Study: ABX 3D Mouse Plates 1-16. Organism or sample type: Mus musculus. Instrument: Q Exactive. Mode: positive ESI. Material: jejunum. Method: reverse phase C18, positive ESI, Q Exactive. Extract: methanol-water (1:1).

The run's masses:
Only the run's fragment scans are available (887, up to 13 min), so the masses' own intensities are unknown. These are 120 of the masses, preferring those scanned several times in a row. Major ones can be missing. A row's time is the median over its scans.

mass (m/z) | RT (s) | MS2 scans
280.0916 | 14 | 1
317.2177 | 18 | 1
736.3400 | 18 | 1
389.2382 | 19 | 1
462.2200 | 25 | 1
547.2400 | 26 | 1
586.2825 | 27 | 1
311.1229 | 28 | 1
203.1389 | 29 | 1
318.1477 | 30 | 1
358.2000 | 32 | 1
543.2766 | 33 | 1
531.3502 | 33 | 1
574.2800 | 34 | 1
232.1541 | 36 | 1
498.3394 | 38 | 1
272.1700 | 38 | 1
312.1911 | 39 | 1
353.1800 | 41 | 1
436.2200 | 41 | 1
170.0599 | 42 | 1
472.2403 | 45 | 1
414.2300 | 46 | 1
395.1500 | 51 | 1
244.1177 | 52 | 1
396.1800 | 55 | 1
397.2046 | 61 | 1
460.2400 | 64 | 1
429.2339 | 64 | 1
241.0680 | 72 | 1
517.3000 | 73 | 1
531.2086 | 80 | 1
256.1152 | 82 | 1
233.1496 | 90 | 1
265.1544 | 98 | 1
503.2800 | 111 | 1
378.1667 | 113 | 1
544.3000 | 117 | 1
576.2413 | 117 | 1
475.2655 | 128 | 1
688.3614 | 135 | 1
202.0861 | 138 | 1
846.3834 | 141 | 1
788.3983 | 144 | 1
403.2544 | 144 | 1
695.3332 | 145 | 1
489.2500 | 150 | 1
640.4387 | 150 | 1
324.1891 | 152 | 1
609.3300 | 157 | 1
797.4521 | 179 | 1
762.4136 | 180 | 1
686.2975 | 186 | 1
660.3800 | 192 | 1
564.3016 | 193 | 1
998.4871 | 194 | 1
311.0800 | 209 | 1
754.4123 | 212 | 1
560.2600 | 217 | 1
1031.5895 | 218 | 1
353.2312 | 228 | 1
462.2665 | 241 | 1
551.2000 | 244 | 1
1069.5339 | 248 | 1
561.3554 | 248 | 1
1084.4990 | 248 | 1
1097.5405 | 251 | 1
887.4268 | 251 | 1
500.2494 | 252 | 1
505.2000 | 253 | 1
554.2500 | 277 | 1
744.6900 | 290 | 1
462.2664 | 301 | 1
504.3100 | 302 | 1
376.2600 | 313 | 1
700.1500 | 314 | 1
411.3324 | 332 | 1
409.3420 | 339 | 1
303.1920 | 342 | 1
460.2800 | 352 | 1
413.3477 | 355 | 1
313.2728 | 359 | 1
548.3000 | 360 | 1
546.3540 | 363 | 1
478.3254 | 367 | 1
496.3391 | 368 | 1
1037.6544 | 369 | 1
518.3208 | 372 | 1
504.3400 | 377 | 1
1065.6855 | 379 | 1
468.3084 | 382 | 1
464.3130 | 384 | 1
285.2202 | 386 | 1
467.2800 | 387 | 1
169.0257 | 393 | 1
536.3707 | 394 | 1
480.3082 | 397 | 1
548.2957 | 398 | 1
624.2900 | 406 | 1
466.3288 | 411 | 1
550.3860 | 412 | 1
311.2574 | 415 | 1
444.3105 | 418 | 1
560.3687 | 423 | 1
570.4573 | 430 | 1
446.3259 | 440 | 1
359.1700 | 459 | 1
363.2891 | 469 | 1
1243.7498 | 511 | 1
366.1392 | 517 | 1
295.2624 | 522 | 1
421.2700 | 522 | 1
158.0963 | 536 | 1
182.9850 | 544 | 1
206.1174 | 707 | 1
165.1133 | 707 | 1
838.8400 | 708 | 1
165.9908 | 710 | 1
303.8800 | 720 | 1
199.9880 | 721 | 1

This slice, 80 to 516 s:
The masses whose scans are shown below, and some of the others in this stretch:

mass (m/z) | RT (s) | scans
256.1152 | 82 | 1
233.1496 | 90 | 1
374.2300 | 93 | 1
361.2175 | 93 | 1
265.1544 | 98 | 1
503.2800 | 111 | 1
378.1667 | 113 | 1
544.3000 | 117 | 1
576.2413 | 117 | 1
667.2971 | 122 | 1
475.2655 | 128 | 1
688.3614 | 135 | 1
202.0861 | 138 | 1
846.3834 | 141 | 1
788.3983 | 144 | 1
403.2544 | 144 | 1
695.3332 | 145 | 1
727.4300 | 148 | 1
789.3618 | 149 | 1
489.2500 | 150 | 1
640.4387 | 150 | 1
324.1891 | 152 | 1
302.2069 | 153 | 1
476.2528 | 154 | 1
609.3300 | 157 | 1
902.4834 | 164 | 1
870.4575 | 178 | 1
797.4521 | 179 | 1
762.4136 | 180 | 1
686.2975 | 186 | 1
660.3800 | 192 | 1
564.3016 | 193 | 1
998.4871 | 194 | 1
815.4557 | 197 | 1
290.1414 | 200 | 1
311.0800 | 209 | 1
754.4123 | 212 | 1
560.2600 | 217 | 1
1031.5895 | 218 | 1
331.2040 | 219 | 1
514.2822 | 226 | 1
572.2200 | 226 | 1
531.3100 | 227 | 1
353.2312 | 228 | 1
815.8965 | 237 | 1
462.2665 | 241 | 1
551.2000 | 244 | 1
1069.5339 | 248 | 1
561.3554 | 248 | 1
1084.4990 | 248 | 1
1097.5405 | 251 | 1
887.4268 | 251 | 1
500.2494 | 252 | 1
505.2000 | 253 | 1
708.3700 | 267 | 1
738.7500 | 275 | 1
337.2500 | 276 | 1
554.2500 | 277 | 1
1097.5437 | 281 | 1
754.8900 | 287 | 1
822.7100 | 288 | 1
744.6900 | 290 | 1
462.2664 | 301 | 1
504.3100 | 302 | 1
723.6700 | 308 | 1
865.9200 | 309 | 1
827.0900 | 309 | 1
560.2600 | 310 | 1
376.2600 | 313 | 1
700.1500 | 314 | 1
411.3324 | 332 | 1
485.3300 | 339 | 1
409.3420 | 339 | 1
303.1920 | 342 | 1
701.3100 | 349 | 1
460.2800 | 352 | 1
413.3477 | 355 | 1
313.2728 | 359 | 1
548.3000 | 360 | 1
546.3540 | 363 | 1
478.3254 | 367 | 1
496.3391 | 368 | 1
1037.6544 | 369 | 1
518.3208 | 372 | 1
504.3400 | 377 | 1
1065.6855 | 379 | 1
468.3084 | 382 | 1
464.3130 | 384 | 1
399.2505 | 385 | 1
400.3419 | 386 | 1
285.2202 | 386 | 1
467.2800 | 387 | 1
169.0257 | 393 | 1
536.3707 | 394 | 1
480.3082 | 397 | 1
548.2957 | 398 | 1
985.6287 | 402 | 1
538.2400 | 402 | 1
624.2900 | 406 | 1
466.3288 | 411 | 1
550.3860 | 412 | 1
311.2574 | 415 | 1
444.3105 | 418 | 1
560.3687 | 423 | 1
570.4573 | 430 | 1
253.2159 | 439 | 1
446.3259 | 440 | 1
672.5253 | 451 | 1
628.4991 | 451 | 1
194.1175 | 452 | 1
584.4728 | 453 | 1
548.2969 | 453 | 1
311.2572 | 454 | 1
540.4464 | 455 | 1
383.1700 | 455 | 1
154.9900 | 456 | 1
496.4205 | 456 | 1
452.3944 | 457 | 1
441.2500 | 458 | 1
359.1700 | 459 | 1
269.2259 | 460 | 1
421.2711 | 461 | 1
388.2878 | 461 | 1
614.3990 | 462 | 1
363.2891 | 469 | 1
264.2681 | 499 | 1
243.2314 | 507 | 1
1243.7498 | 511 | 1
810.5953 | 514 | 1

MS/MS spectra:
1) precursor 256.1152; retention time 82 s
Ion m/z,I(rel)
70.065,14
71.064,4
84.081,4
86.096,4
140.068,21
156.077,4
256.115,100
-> Ion C10H19NNaO5+, likely [M+Na]+ of C10H19NO5; structure open.
Assigned peaks:
70.065 = C4H8N+
84.081 = C5H10N+
86.096 = C5H12N+
140.068 = C5H11NNaO2+
256.115 = C10H19NNaO5+ precursor

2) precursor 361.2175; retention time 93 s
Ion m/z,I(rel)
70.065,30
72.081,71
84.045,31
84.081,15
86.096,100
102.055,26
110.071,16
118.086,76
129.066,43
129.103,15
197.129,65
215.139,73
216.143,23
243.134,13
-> Tentative composition C16H30N3O6+. What was isolated is the M+1 isotope of that ion.

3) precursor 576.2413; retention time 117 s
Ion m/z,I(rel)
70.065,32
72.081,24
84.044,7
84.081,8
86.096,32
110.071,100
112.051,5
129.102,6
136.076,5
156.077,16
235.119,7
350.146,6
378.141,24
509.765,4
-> Small ions: 156.077 C6H10N3O2+, 112.051 C4H6N3O+, 110.071 C5H8N3+, 86.096 C5H12N+, 84.081 C5H10N+, 84.044 C4H6NO+, 72.081 C4H10N+, 70.065 C4H8N+. Possible markers: 110.071 (histidine immonium), 86.096 (leucine or isoleucine immonium), 70.065 (proline immonium). No formula scored well. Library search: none.

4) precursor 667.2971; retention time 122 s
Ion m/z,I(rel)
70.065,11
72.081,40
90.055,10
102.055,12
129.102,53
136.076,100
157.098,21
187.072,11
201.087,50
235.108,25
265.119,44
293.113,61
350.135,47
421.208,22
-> Small ions: 157.098 C7H13N2O2+, 136.076 C8H10NO+, 102.055 C4H8NO2+, 90.055 C3H8NO2+, 72.081 C4H10N+, 70.065 C4H8N+. Possible markers: 136.076 (tyrosine immonium). No formula scored well. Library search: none.

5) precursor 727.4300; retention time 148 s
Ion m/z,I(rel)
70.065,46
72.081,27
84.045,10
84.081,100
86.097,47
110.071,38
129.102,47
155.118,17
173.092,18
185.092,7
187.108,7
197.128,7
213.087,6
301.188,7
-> Small ions: 173.092 C7H13N2O3+, 155.118 C8H15N2O+, 110.071 C5H8N3+, 86.097 C5H12N+, 84.081 C5H10N+, 84.045 C4H6NO+, 72.081 C4H10N+, 70.065 C4H8N+. Possible markers: 110.071 (histidine immonium), 86.097 (leucine or isoleucine immonium), 84.081 (lysine or pipecolate immonium). No formula scored well. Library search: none.

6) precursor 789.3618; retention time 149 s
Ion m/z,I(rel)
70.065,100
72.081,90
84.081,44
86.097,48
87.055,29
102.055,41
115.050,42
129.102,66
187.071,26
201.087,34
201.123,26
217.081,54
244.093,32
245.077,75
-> Ion C32H53N8O15+, likely [M+H]+ of C32H52N8O15; structure open.
Assigned peaks:
70.065 = C4H8N+
72.081 = C4H10N+
84.081 = C5H10N+
86.097 = C5H12N+
87.055 = C3H7N2O+
102.055 = C4H8NO2+
115.050 = C4H7N2O2+
187.071 = C7H11N2O4+
201.087 = C8H13N2O4+
201.123 = C9H17N2O3+
217.081 = C8H13N2O5+
244.093 = C9H14N3O5+
245.077 = C9H13N2O6+

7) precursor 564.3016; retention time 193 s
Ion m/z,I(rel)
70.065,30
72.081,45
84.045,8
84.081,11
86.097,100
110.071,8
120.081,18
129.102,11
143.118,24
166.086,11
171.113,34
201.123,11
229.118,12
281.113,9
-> Ion C27H42N5O8+, likely [M+H]+ of C27H41N5O8; structure open.
Assigned peaks:
70.065 = C4H8N+
72.081 = C4H10N+
84.045 = C4H6NO+
84.081 = C5H10N+
86.097 = C5H12N+
110.071 = C5H8N3+
120.081 = C8H10N+
143.118 = C7H15N2O+
166.086 = C9H12NO2+
171.113 = C8H15N2O2+
201.123 = C9H17N2O3+
229.118 = C10H17N2O4+
281.113 = C13H17N2O5+

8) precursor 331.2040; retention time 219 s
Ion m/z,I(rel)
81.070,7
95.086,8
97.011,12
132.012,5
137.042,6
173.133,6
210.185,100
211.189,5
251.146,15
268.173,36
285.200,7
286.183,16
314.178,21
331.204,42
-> The ion is C16H31N2O3S+. Likely class: Carboxylic acids and derivatives.
Assigned peaks:
81.070 = C6H9+
95.086 = C7H11+
97.011 = C5H5S+
132.012 = C4H6NO2S+
137.042 = C8H9S+
173.133 = C13H17+
210.185 = C13H24NO+
251.146 = C15H23OS+
268.173 = C15H26NOS+ (loss of CH5NO2)
285.200 = C15H29N2OS+ (loss of CH2O2)
286.183 = C15H28NO2S+ (loss of CH3NO)
314.178 = C16H28NO3S+ (loss of NH3)
331.204 = C16H31N2O3S+ precursor

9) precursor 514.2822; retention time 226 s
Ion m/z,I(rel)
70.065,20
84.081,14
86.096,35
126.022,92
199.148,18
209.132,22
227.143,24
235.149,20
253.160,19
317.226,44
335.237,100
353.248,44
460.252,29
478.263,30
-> [M+H]+ of C26H43NO7S; best candidate, uncertain: 7-oxo-taurodeoxycholate, CC(CCC(=O)NCCS(=O)(=O)O)C1CCC2C3C(=O)CC4CC(O)CCC4(C)C3CC(O)C12C. Likely class: Steroids and steroid derivatives.
Assigned peaks:
70.065 = C4H8N+
84.081 = C5H10N+
86.096 = C5H12N+
126.022 = C2H8NO3S+
199.148 = C15H19+
209.132 = C16H17+
227.143 = C16H19O+
235.149 = C18H19+
317.226 = C24H29+
335.237 = C24H31O+
353.248 = C24H33O2+
460.252 = C26H38NO4S+ (loss of 3 H2O)
478.263 = C26H40NO5S+ (loss of 2 H2O)
Ranked candidates for C26H43NO7S [M+H]+:
7-oxo-taurodeoxycholate, CC(CCC(=O)NCCS(=O)(=O)O)C1CCC2C3C(=O)CC4CC(O)CCC4(C)C3CC(O)C12C 0.54
something else 0.46

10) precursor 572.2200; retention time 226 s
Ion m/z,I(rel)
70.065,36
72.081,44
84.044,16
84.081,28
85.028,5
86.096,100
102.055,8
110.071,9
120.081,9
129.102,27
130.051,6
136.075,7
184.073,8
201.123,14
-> Small ions: 120.081 C8H10N+, 110.071 C5H8N3+, 102.055 C4H8NO2+, 86.096 C5H12N+, 85.028 C4H5O2+, 84.081 C5H10N+, 84.044 C4H6NO+, 72.081 C4H10N+, 70.065 C4H8N+. Possible markers: 84.081 (lysine or pipecolate immonium), 84.044 (glutamate or glutamine fragment), 70.065 (proline immonium). Formula candidates: C23H34N5O12+ 0.09. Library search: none.

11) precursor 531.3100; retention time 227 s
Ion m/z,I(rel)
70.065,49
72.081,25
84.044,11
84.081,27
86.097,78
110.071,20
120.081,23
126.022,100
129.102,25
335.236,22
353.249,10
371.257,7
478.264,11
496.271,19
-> Comes out with scan 9, and the two masses fit one molecule, C26H43NO7S, as [M+H]+ there and [M+NH4]+ here. The ion is then C26H47N2O7S+.
Assigned peaks:
70.065 = C4H8N+
72.081 = C4H10N+
84.044 = C4H6NO+
84.081 = C5H10N+
86.097 = C5H12N+
120.081 = C8H10N+
126.022 = C2H8NO3S+
353.249 = C24H33O2+
371.257 = C24H35O3+
496.271 = C26H42NO6S+ (loss of H2O + NH3)
Ranked candidates for C26H43NO7S [M+NH4]+:
CC(CCC(=O)NCCS(=O)(=O)O)C1CCC2C3C(=O)C(O)C4CC(O)CCC4(C)C3CCC12C (in silico) 0.13
7-oxo-taurodeoxycholate, CC(CCC(=O)NCCS(=O)(=O)O)C1CCC2C3C(=O)CC4CC(O)CCC4(C)C3CC(O)C12C 0.09
CC(CCC(=O)NCCS(=O)(=O)O)C1CCC2C3C(=O)CC4C(O)C(O)CCC4(C)C3CCC12C (in silico) 0.03
something else 0.75

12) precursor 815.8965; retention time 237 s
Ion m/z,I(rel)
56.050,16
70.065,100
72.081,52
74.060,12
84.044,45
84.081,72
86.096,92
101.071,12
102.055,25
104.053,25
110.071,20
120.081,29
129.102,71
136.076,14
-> Small ions: 136.076 C8H10NO+, 120.081 C8H10N+, 110.071 C5H8N3+, 102.055 C4H8NO2+, 101.071 C4H9N2O+, 86.096 C5H12N+, 84.081 C5H10N+, 84.044 C4H6NO+, 74.060 C3H8NO+, 72.081 C4H10N+, 70.065 C4H8N+, 56.050 C3H6N+. Possible markers: 120.081 (phenylalanine immonium), 110.071 (histidine immonium), 86.096 (leucine or isoleucine immonium). No formula scored well. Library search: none.

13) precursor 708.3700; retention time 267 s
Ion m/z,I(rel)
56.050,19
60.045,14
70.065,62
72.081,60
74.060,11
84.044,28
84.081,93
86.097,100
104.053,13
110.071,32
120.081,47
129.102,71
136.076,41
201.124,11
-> Small ions: 136.076 C8H10NO+, 120.081 C8H10N+, 110.071 C5H8N3+, 86.097 C5H12N+, 84.081 C5H10N+, 84.044 C4H6NO+, 74.060 C3H8NO+, 72.081 C4H10N+, 70.065 C4H8N+, 60.045 C2H6NO+, 56.050 C3H6N+. Possible markers: 136.076 (tyrosine immonium), 120.081 (phenylalanine immonium), 110.071 (histidine immonium). Formula candidates: C35H54N3O12+ 0.18. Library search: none.

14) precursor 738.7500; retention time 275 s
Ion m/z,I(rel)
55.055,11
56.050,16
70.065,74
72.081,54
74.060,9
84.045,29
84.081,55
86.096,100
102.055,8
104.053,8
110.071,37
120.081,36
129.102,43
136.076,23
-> Small ions: 136.076 C8H10NO+, 120.081 C8H10N+, 110.071 C5H8N3+, 102.055 C4H8NO2+, 86.096 C5H12N+, 84.081 C5H10N+, 84.045 C4H6NO+, 74.060 C3H8NO+, 72.081 C4H10N+, 70.065 C4H8N+, 56.050 C3H6N+, 55.055 C4H7+. Possible markers: 136.076 (tyrosine immonium), 120.081 (phenylalanine immonium), 110.071 (histidine immonium). Formula candidates: C51H96NO+ 0.33. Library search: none.

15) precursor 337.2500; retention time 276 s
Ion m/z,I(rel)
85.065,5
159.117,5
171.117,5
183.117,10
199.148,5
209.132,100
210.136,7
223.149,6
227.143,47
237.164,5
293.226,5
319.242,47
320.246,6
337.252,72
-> The ion is C16H37N2O3S+. Possibly formed in the source.
Assigned peaks:
85.065 = C5H9O+
159.117 = C12H15+
171.117 = C13H15+
209.132 = C8H21N2O2S+
237.164 = C10H25N2O2S+
293.226 = C14H33N2O2S+ (loss of C2H4O)
319.242 = C16H35N2O2S+ (loss of H2O)
337.252 = C16H37N2O3S+ precursor

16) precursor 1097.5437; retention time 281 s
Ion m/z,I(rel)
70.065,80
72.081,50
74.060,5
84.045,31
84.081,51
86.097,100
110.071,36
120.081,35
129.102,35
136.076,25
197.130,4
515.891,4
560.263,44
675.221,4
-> Small ions: 136.076 C8H10NO+, 120.081 C8H10N+, 110.071 C5H8N3+, 86.097 C5H12N+, 84.081 C5H10N+, 84.045 C4H6NO+, 74.060 C3H8NO+, 72.081 C4H10N+, 70.065 C4H8N+. Possible markers: 136.076 (tyrosine immonium), 120.081 (phenylalanine immonium), 110.071 (histidine immonium). No formula scored well. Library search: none.

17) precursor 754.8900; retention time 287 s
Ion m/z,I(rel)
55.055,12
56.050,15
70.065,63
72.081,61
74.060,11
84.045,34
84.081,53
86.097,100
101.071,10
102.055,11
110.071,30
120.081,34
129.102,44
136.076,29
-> Small ions: 136.076 C8H10NO+, 120.081 C8H10N+, 110.071 C5H8N3+, 102.055 C4H8NO2+, 101.071 C4H9N2O+, 86.097 C5H12N+, 84.081 C5H10N+, 84.045 C4H6NO+, 74.060 C3H8NO+, 72.081 C4H10N+, 70.065 C4H8N+, 56.050 C3H6N+, 55.055 C4H7+. Possible markers: 136.076 (tyrosine immonium), 120.081 (phenylalanine immonium), 110.071 (histidine immonium). No formula scored well. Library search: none.

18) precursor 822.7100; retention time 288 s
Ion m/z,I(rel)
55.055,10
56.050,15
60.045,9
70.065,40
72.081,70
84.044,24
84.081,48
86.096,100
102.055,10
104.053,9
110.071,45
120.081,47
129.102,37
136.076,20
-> Small ions: 136.076 C8H10NO+, 120.081 C8H10N+, 110.071 C5H8N3+, 102.055 C4H8NO2+, 86.096 C5H12N+, 84.081 C5H10N+, 84.044 C4H6NO+, 72.081 C4H10N+, 70.065 C4H8N+, 60.045 C2H6NO+, 56.050 C3H6N+, 55.055 C4H7+. Possible markers: 136.076 (tyrosine immonium), 120.081 (phenylalanine immonium), 110.071 (histidine immonium). No formula scored well. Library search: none.

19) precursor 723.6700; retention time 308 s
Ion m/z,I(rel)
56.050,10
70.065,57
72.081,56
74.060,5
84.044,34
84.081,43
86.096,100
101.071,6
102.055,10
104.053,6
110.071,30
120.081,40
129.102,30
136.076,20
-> Small ions: 136.076 C8H10NO+, 120.081 C8H10N+, 110.071 C5H8N3+, 102.055 C4H8NO2+, 101.071 C4H9N2O+, 86.096 C5H12N+, 84.081 C5H10N+, 84.044 C4H6NO+, 74.060 C3H8NO+, 72.081 C4H10N+, 70.065 C4H8N+, 56.050 C3H6N+. Possible markers: 136.076 (tyrosine immonium), 120.081 (phenylalanine immonium), 110.071 (histidine immonium). No formula scored well. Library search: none.

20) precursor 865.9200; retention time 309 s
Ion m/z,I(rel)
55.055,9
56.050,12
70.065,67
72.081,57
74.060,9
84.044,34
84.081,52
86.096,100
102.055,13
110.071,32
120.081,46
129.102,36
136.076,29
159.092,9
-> Small ions: 159.092 C10H11N2+, 136.076 C8H10NO+, 120.081 C8H10N+, 110.071 C5H8N3+, 102.055 C4H8NO2+, 86.096 C5H12N+, 84.081 C5H10N+, 84.044 C4H6NO+, 74.060 C3H8NO+, 72.081 C4H10N+, 70.065 C4H8N+, 56.050 C3H6N+, 55.055 C4H7+. Possible markers: 136.076 (tyrosine immonium), 120.081 (phenylalanine immonium), 110.071 (histidine immonium). No formula scored well. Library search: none.

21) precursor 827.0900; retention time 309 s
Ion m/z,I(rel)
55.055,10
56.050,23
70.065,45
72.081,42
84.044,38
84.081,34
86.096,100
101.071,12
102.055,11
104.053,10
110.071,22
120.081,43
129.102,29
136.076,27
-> Small ions: 136.076 C8H10NO+, 120.081 C8H10N+, 110.071 C5H8N3+, 102.055 C4H8NO2+, 101.071 C4H9N2O+, 86.096 C5H12N+, 84.081 C5H10N+, 84.044 C4H6NO+, 72.081 C4H10N+, 70.065 C4H8N+, 56.050 C3H6N+, 55.055 C4H7+. Possible markers: 136.076 (tyrosine immonium), 120.081 (phenylalanine immonium), 110.071 (histidine immonium). No formula scored well. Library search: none.

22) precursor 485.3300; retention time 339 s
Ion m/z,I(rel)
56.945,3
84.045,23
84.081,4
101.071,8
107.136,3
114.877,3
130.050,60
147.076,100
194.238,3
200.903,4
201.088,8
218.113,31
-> The ion is C24H45N4O6+. Likely class: Carboxylic acids and derivatives.
Assigned peaks:
84.045 = C4H6NO+
101.071 = C4H9N2O+
130.050 = C5H8NO3+
147.076 = C5H11N2O3+
201.088 = C8H13N2O4+
218.113 = C8H16N3O4+

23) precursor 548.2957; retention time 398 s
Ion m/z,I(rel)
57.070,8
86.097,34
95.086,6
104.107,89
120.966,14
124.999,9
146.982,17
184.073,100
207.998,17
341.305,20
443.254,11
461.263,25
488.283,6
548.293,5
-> The ion is C24H48NNaO9P+. Likely class: Glycerophospholipids.
Assigned peaks:
57.070 = C4H9+
86.097 = C5H12N+
95.086 = C7H11+
104.107 = C5H14NO+
146.982 = C2H5NaO4P+
207.998 = C3H8NNaO6P+
341.305 = C21H41O3+
461.263 = C21H43NaO7P+ (loss of C3H5NO2)
548.293 = C24H48NNaO9P+ precursor

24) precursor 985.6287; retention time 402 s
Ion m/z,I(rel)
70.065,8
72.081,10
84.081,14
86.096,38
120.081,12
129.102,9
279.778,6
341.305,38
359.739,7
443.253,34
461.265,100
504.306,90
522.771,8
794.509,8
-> Small ions: 120.081 C8H10N+, 86.096 C5H12N+, 84.081 C5H10N+, 72.081 C4H10N+, 70.065 C4H8N+. Possible markers: 86.096 (leucine or isoleucine immonium). No formula scored well. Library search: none.

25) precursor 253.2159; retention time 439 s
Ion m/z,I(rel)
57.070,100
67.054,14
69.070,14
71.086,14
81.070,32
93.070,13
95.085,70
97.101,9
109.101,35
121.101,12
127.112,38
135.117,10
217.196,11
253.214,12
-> The ion is C16H29O2+. Likely class: Fatty Acyls.
Assigned peaks:
57.070 = C4H9+
67.054 = C5H7+
69.070 = C5H9+
71.086 = C5H11+
81.070 = C6H9+
93.070 = C7H9+
95.085 = C7H11+
97.101 = C7H13+
109.101 = C8H13+
121.101 = C9H13+
127.112 = C8H15O+
135.117 = C10H15+
217.196 = C16H25+ (loss of 2 H2O)
253.214 = C16H29O2+ precursor

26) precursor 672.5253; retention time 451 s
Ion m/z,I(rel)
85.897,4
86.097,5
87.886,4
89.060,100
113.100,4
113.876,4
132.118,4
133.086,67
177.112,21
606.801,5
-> Ion C34H74NO11+, likely [M+NH4]+ of C34H70O11; structure open. Likely class: Organooxygen compounds.
Assigned peaks:
89.060 = C4H9O2+
133.086 = C6H13O3+
177.112 = C8H17O4+
Ranked candidates for C34H70O11 [M+NH4]+:
CCCCCCCCCCCCCCOCCOCCOCCOCCOCCOCCOCCOCCOCCOCCO 0.28
CCCCCCCCCCCCC(C)OCCOCCOCCOCCOCCOCCOCCOCCOCCOCCO (in silico) 0.05
something else 0.67

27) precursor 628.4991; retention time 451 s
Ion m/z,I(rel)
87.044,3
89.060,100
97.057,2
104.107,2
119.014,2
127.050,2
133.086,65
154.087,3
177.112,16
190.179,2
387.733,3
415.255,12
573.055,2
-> [M+NH4]+ of C32H66O10; a weak lead is CCCCCCCCCCCCCCOCCOCCOCCOCCOCCOCCOCCOCCOCCO or something close to it. Likely class: Organooxygen compounds.
Assigned peaks:
89.060 = C4H9O2+
133.086 = C6H13O3+
177.112 = C8H17O4+
415.255 = C18H39O10+

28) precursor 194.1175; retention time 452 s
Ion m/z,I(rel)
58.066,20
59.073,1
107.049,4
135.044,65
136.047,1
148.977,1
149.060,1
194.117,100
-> [M]+ of C11H16NO2; best candidate, uncertain: (4-carboxyphenyl)methyl-trimethylazanium, C[N+](C)(C)Cc1ccc(C(=O)O)cc1.
Assigned peaks:
58.066 = C3H8N+
107.049 = C7H7O+ (loss of C4H9NO)
135.044 = C8H7O2+ (loss of C3H9N)
194.117 = C11H16NO2+ precursor
Ranked candidates for C11H16NO2 [M]+:
(4-carboxyphenyl)methyl-trimethylazanium, C[N+](C)(C)Cc1ccc(C(=O)O)cc1 0.58
(3-carboxyphenyl)methyl-trimethylazanium, C[N+](C)(C)Cc1cccc(C(=O)O)c1 0.06
something else 0.36

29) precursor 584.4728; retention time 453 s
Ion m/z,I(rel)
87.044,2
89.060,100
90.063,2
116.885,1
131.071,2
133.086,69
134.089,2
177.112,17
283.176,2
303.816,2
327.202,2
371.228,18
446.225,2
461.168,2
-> [M+NH4]+ of C30H62O9; a weak lead is CCCCCCCCCCCCCCOCCOCCOCCOCCOCCOCCOCCOCCO or something close to it. Likely class: Organooxygen compounds.
Assigned peaks:
89.060 = C4H9O2+
133.086 = C6H13O3+
177.112 = C8H17O4+
371.228 = C16H35O9+

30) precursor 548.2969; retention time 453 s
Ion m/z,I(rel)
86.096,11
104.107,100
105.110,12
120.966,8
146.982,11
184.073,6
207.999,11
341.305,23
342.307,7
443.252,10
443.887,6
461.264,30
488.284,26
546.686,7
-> A weak lead: LPS 18:0, C24H48NO9P, [M+Na]+.
Assigned peaks:
86.096 = C5H12N+
104.107 = C5H14NO+
146.982 = C2H5NaO4P+
207.999 = C3H8NNaO6P+
341.305 = C21H41O3+
443.252 = C21H41NaO6P+
461.264 = C21H43NaO7P+ (loss of C3H5NO2)

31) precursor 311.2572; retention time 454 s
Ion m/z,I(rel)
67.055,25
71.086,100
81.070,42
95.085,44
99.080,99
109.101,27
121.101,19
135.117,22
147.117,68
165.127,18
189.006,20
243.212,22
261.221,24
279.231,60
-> A weak lead: FA 18:2;O methyl ester, C19H34O3, [M+H]+.
Assigned peaks:
67.055 = C5H7+
71.086 = C5H11+
81.070 = C6H9+
95.085 = C7H11+
99.080 = C6H11O+
109.101 = C8H13+
121.101 = C9H13+
135.117 = C10H15+
147.117 = C11H15+
165.127 = C11H17O+
243.212 = C18H27+
261.221 = C18H29O+
279.231 = C18H31O2+ (loss of CH4O)

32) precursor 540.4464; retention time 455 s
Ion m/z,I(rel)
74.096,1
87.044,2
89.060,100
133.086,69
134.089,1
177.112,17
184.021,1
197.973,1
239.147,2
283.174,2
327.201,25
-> [M+NH4]+ of C28H58O8; a weak lead is CCCCCCCCCCCCCCOCCOCCOCCOCCOCCOCCOCCO or something close to it. Likely class: Organooxygen compounds.
Assigned peaks:
327.201 = C14H31O8+

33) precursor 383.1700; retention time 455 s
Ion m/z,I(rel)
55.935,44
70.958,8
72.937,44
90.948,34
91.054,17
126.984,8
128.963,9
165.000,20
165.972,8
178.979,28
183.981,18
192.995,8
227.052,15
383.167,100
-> Probably not a sample metabolite as such: iron adduct ion, FeC13H33N3O6+.

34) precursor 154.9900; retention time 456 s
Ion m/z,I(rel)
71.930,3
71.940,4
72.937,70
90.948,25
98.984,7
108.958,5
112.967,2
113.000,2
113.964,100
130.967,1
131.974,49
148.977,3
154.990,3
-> Reads as inorganic or metal-containing ion.

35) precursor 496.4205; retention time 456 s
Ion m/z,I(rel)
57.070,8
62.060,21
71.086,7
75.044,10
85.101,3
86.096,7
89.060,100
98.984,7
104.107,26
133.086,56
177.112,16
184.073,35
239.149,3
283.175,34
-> Small ions: 133.086 C6H13O3+, 104.107 C5H14NO+, 89.060 C4H9O2+, 86.096 C5H12N+, 75.044 C3H7O2+, 71.086 C5H11+, 62.060 C2H8NO+, 57.070 C4H9+. Possible markers: 133.086 (polyethylene glycol unit), 104.107 (choline), 89.060 (polyethylene glycol unit). No formula scored well. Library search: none.

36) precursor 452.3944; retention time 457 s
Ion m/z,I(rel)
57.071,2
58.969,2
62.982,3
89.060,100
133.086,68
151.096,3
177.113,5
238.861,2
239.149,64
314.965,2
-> Likely CCCCCCCCCCCCCCOCCOCCOCCOCCOCCO or a close isomer (C24H50O6, [M+NH4]+). Likely class: Organooxygen compounds.
Assigned peaks:
239.149 = C10H23O6+

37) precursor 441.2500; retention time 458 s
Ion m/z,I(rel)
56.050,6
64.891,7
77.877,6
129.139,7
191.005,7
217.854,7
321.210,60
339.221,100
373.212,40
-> Small ions: 129.139 C7H17N2+, 56.050 C3H6N+. No formula scored well. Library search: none.

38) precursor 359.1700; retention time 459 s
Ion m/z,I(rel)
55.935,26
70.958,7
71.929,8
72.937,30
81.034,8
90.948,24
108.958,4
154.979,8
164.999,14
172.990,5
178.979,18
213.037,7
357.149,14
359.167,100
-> Probably not a sample metabolite as such: iron adduct ion, FeC17H35O2S+.

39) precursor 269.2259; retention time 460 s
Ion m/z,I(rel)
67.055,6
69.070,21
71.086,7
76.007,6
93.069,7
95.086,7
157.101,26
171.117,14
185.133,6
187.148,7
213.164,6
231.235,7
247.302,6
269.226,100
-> The ion is C20H29+.
Assigned peaks:
67.055 = C5H7+
69.070 = C5H9+
71.086 = C5H11+
93.069 = C7H9+
95.086 = C7H11+
157.101 = C12H13+
171.117 = C13H15+ (loss of C7H14)
185.133 = C14H17+ (loss of C6H12)
187.148 = C14H19+ (loss of C6H10)
213.164 = C16H21+ (loss of C4H8)
269.226 = C20H29+ precursor

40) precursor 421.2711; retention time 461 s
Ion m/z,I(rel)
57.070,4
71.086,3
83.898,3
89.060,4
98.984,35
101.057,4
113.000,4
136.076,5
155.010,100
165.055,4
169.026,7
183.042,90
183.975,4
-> Tentative composition C21H42O6P+.
Assigned peaks:
98.984 = H4O4P+
155.010 = C3H8O5P+
165.055 = C9H9O3+
169.026 = C4H10O5P+
183.042 = C5H12O5P+

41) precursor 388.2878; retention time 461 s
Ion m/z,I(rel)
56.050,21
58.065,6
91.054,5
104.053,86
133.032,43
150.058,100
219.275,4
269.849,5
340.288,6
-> [M+H]+, C21H41NO3S, CCCCCCCCCCCCCCCC(=O)NC(CCSC)C(=O)O, Met-C16:0 [level 2] Branching and double-bond position are not determined by this spectrum.
Assigned peaks:
56.050 = C3H6N+
104.053 = C4H10NS+
133.032 = C5H9O2S+
150.058 = C5H12NO2S+

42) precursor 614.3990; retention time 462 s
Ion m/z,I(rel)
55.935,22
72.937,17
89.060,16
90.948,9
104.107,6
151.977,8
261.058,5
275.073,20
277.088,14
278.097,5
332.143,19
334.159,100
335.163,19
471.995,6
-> Small ions: 104.107 C5H14NO+, 89.060 C4H9O2+. Possible markers: 89.060 (polyethylene glycol unit). No formula scored well. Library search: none.

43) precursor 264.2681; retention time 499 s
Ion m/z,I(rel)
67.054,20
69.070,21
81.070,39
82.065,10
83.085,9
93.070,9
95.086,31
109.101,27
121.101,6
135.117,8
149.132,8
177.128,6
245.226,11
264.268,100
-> The ion is C18H34N+.
Assigned peaks:
67.054 = C5H7+
69.070 = C5H9+
81.070 = C6H9+
82.065 = C5H8N+
83.085 = C6H11+
93.070 = C7H9+
95.086 = C7H11+
109.101 = C8H13+
121.101 = C9H13+
135.117 = C10H15+
149.132 = C11H17+
264.268 = C18H34N+ precursor

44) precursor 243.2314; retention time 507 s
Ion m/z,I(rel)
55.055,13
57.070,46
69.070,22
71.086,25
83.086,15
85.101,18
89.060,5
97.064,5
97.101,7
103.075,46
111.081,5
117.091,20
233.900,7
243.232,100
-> Ion C15H31O2+, likely [M+H]+ of C15H30O2; structure open. Likely class: Fatty Acyls.
Assigned peaks:
55.055 = C4H7+
57.070 = C4H9+
69.070 = C5H9+
71.086 = C5H11+
83.086 = C6H11+
85.101 = C6H13+
97.064 = C6H9O+
97.101 = C7H13+
103.075 = C5H11O2+
111.081 = C7H11O+
117.091 = C6H13O2+
243.232 = C15H31O2+ precursor
Ranked candidates for C15H30O2 [M+H]+:
Methyl tetradecanoate, CCCCCCCCCCCCCC(=O)OC 0.10
something else 0.90

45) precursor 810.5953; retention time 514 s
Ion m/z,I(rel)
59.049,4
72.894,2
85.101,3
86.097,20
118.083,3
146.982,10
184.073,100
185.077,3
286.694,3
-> Ion C46H85NO8P+, likely [M+H]+ of C46H84NO8P; structure open. Likely class: Glycerophospholipids.
Assigned peaks:
86.097 = C5H12N+
184.073 = C5H15NO4P+

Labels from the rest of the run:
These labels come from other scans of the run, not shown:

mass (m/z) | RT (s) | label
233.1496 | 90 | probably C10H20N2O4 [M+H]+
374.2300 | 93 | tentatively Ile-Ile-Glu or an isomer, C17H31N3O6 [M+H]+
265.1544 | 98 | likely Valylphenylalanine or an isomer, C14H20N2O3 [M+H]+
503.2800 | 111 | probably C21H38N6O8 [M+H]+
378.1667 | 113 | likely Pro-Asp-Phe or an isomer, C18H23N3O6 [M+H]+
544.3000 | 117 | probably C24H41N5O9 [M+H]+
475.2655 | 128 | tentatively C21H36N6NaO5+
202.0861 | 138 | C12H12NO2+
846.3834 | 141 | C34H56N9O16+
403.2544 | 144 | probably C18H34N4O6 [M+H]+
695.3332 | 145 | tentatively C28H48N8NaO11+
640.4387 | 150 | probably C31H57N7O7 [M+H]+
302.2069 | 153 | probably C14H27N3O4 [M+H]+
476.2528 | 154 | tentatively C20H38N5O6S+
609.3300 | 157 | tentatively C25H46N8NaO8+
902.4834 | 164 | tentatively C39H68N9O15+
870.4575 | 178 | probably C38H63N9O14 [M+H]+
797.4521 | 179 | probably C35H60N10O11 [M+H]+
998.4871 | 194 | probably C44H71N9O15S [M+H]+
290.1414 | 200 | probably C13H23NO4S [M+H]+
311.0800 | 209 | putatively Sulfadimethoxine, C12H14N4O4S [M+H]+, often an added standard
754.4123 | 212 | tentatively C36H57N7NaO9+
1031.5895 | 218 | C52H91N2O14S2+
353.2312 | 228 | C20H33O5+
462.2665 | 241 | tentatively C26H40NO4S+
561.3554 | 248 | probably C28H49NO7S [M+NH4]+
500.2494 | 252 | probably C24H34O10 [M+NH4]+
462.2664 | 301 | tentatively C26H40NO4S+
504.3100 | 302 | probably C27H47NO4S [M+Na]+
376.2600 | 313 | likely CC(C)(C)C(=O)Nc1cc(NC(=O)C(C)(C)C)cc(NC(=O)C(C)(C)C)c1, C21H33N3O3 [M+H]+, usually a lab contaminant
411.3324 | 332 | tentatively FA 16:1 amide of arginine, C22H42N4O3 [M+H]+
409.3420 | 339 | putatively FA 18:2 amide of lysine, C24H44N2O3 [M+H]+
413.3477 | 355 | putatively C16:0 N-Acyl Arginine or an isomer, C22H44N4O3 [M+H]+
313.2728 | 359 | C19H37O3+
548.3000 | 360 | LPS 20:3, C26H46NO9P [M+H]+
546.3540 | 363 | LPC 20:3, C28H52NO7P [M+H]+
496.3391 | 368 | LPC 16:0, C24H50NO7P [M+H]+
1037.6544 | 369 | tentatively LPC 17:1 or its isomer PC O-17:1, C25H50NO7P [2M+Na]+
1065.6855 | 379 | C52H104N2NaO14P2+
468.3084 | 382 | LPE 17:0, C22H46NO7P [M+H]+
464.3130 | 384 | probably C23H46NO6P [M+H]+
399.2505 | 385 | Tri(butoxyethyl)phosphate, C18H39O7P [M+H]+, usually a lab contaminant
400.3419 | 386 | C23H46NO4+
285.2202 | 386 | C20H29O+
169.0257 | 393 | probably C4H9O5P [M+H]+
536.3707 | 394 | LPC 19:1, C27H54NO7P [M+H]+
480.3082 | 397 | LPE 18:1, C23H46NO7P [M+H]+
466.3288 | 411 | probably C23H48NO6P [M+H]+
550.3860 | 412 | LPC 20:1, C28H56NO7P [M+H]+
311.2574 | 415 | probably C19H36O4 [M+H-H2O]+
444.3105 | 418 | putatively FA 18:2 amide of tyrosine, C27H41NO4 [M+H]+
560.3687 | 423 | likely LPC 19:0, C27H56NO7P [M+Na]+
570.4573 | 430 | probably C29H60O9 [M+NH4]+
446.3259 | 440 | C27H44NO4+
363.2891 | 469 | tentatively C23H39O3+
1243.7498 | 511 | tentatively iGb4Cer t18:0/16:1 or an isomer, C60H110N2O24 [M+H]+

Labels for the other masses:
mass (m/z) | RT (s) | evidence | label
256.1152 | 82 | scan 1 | probably C10H19NO5 [M+Na]+
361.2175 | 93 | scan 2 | perhaps an isotope peak of C16H30N3O6+
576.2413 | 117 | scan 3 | unlabelled
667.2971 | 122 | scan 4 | unlabelled
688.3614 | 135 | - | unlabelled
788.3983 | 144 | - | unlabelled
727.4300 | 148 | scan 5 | unlabelled
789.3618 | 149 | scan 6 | probably C32H52N8O15 [M+H]+
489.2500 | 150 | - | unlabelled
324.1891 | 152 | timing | probably [M+Na]+ of the molecule that gives 302.2069 (C14H27N3O4)
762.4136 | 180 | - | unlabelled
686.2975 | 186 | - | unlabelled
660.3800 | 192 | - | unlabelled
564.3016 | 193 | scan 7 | probably C27H41N5O8 [M+H]+
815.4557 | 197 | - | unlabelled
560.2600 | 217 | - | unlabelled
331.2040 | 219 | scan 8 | C16H31N2O3S+
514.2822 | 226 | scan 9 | tentatively 7-oxo-taurodeoxycholate, C26H43NO7S [M+H]+
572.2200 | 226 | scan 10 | unlabelled
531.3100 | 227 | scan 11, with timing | probably [M+NH4]+ of the molecule that gives 514.2822 (tentatively 7-oxo-taurodeoxycholate)
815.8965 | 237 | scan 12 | unlabelled
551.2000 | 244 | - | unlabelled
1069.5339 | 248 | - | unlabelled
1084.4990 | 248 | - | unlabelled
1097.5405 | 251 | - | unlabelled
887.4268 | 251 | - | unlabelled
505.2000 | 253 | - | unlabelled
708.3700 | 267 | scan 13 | unlabelled
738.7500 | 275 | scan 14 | unlabelled
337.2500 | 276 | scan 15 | probably C16H37N2O3S+
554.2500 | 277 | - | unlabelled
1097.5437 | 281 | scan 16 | unlabelled
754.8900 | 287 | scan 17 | unlabelled
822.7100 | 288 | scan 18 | unlabelled
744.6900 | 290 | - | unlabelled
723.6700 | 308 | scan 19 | unlabelled
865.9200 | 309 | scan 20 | unlabelled
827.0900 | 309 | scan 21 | unlabelled
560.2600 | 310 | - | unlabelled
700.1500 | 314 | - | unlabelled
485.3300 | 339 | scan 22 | C24H45N4O6+
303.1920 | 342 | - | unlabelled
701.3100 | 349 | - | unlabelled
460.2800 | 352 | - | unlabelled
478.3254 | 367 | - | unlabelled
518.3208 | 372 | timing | probably [M+Na]+ of the molecule that gives 496.3391 (LPC 16:0)
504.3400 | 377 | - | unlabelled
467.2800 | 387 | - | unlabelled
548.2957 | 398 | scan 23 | C24H48NNaO9P+
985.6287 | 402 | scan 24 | unlabelled
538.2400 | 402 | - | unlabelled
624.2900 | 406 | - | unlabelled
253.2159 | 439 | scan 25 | C16H29O2+
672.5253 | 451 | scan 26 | probably C34H70O11 [M+NH4]+, in a PEG-type series, so probably a contaminant
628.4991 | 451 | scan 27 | tentatively CCCCCCCCCCCCCCOCCOCCOCCOCCOCCOCCOCCOCCOCCO or an isomer, C32H66O10 [M+NH4]+, usually a lab contaminant
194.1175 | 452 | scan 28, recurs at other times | tentatively (4-carboxyphenyl)methyl-trimethylazanium, C11H16NO2 [M]+, usually a lab contaminant (perhaps background, or a peak's tail)
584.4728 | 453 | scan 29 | tentatively CCCCCCCCCCCCCCOCCOCCOCCOCCOCCOCCOCCOCCO or an isomer, C30H62O9 [M+NH4]+, usually a lab contaminant
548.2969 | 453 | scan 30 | tentatively LPS 18:0, C24H48NO9P [M+Na]+
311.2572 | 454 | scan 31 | tentatively FA 18:2;O methyl ester, C19H34O3 [M+H]+
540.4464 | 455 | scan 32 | tentatively CCCCCCCCCCCCCCOCCOCCOCCOCCOCCOCCOCCO or an isomer, C28H58O8 [M+NH4]+, usually a lab contaminant
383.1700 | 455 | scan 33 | probably an iron adduct ion
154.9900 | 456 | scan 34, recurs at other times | probably an inorganic or metal-containing ion (perhaps background, or a peak's tail)
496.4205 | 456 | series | probably an ethoxylated polymer, in a series with steps of C2H4O
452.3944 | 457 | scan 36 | likely CCCCCCCCCCCCCCOCCOCCOCCOCCOCCO or an isomer, C24H50O6 [M+NH4]+, usually a lab contaminant
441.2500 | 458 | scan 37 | unlabelled
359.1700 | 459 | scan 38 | probably an iron adduct ion
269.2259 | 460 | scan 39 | C20H29+
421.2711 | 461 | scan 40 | tentatively C21H42O6P+
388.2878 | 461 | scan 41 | putatively Met-C16:0 or an isomer, C21H41NO3S [M+H]+
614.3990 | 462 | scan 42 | unlabelled
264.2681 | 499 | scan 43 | C18H34N+
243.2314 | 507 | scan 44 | probably C15H30O2 [M+H]+
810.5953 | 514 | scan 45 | probably C46H84NO8P [M+H]+

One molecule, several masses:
- At 153 s, 2 masses probably come from one molecule, C14H27N3O4: 302.2069 [M+H]+ and 324.1891 [M+Na]+.
- At 226 s, 2 masses probably come from one molecule, tentatively 7-oxo-taurodeoxycholate (C26H43NO7S): 514.2822 [M+H]+ and 531.3100 [M+NH4]+.
- At 368 s, 2 masses probably come from one molecule, LPC 16:0 (C24H50NO7P): 496.3391 [M+H]+ and 518.3208 [M+Na]+.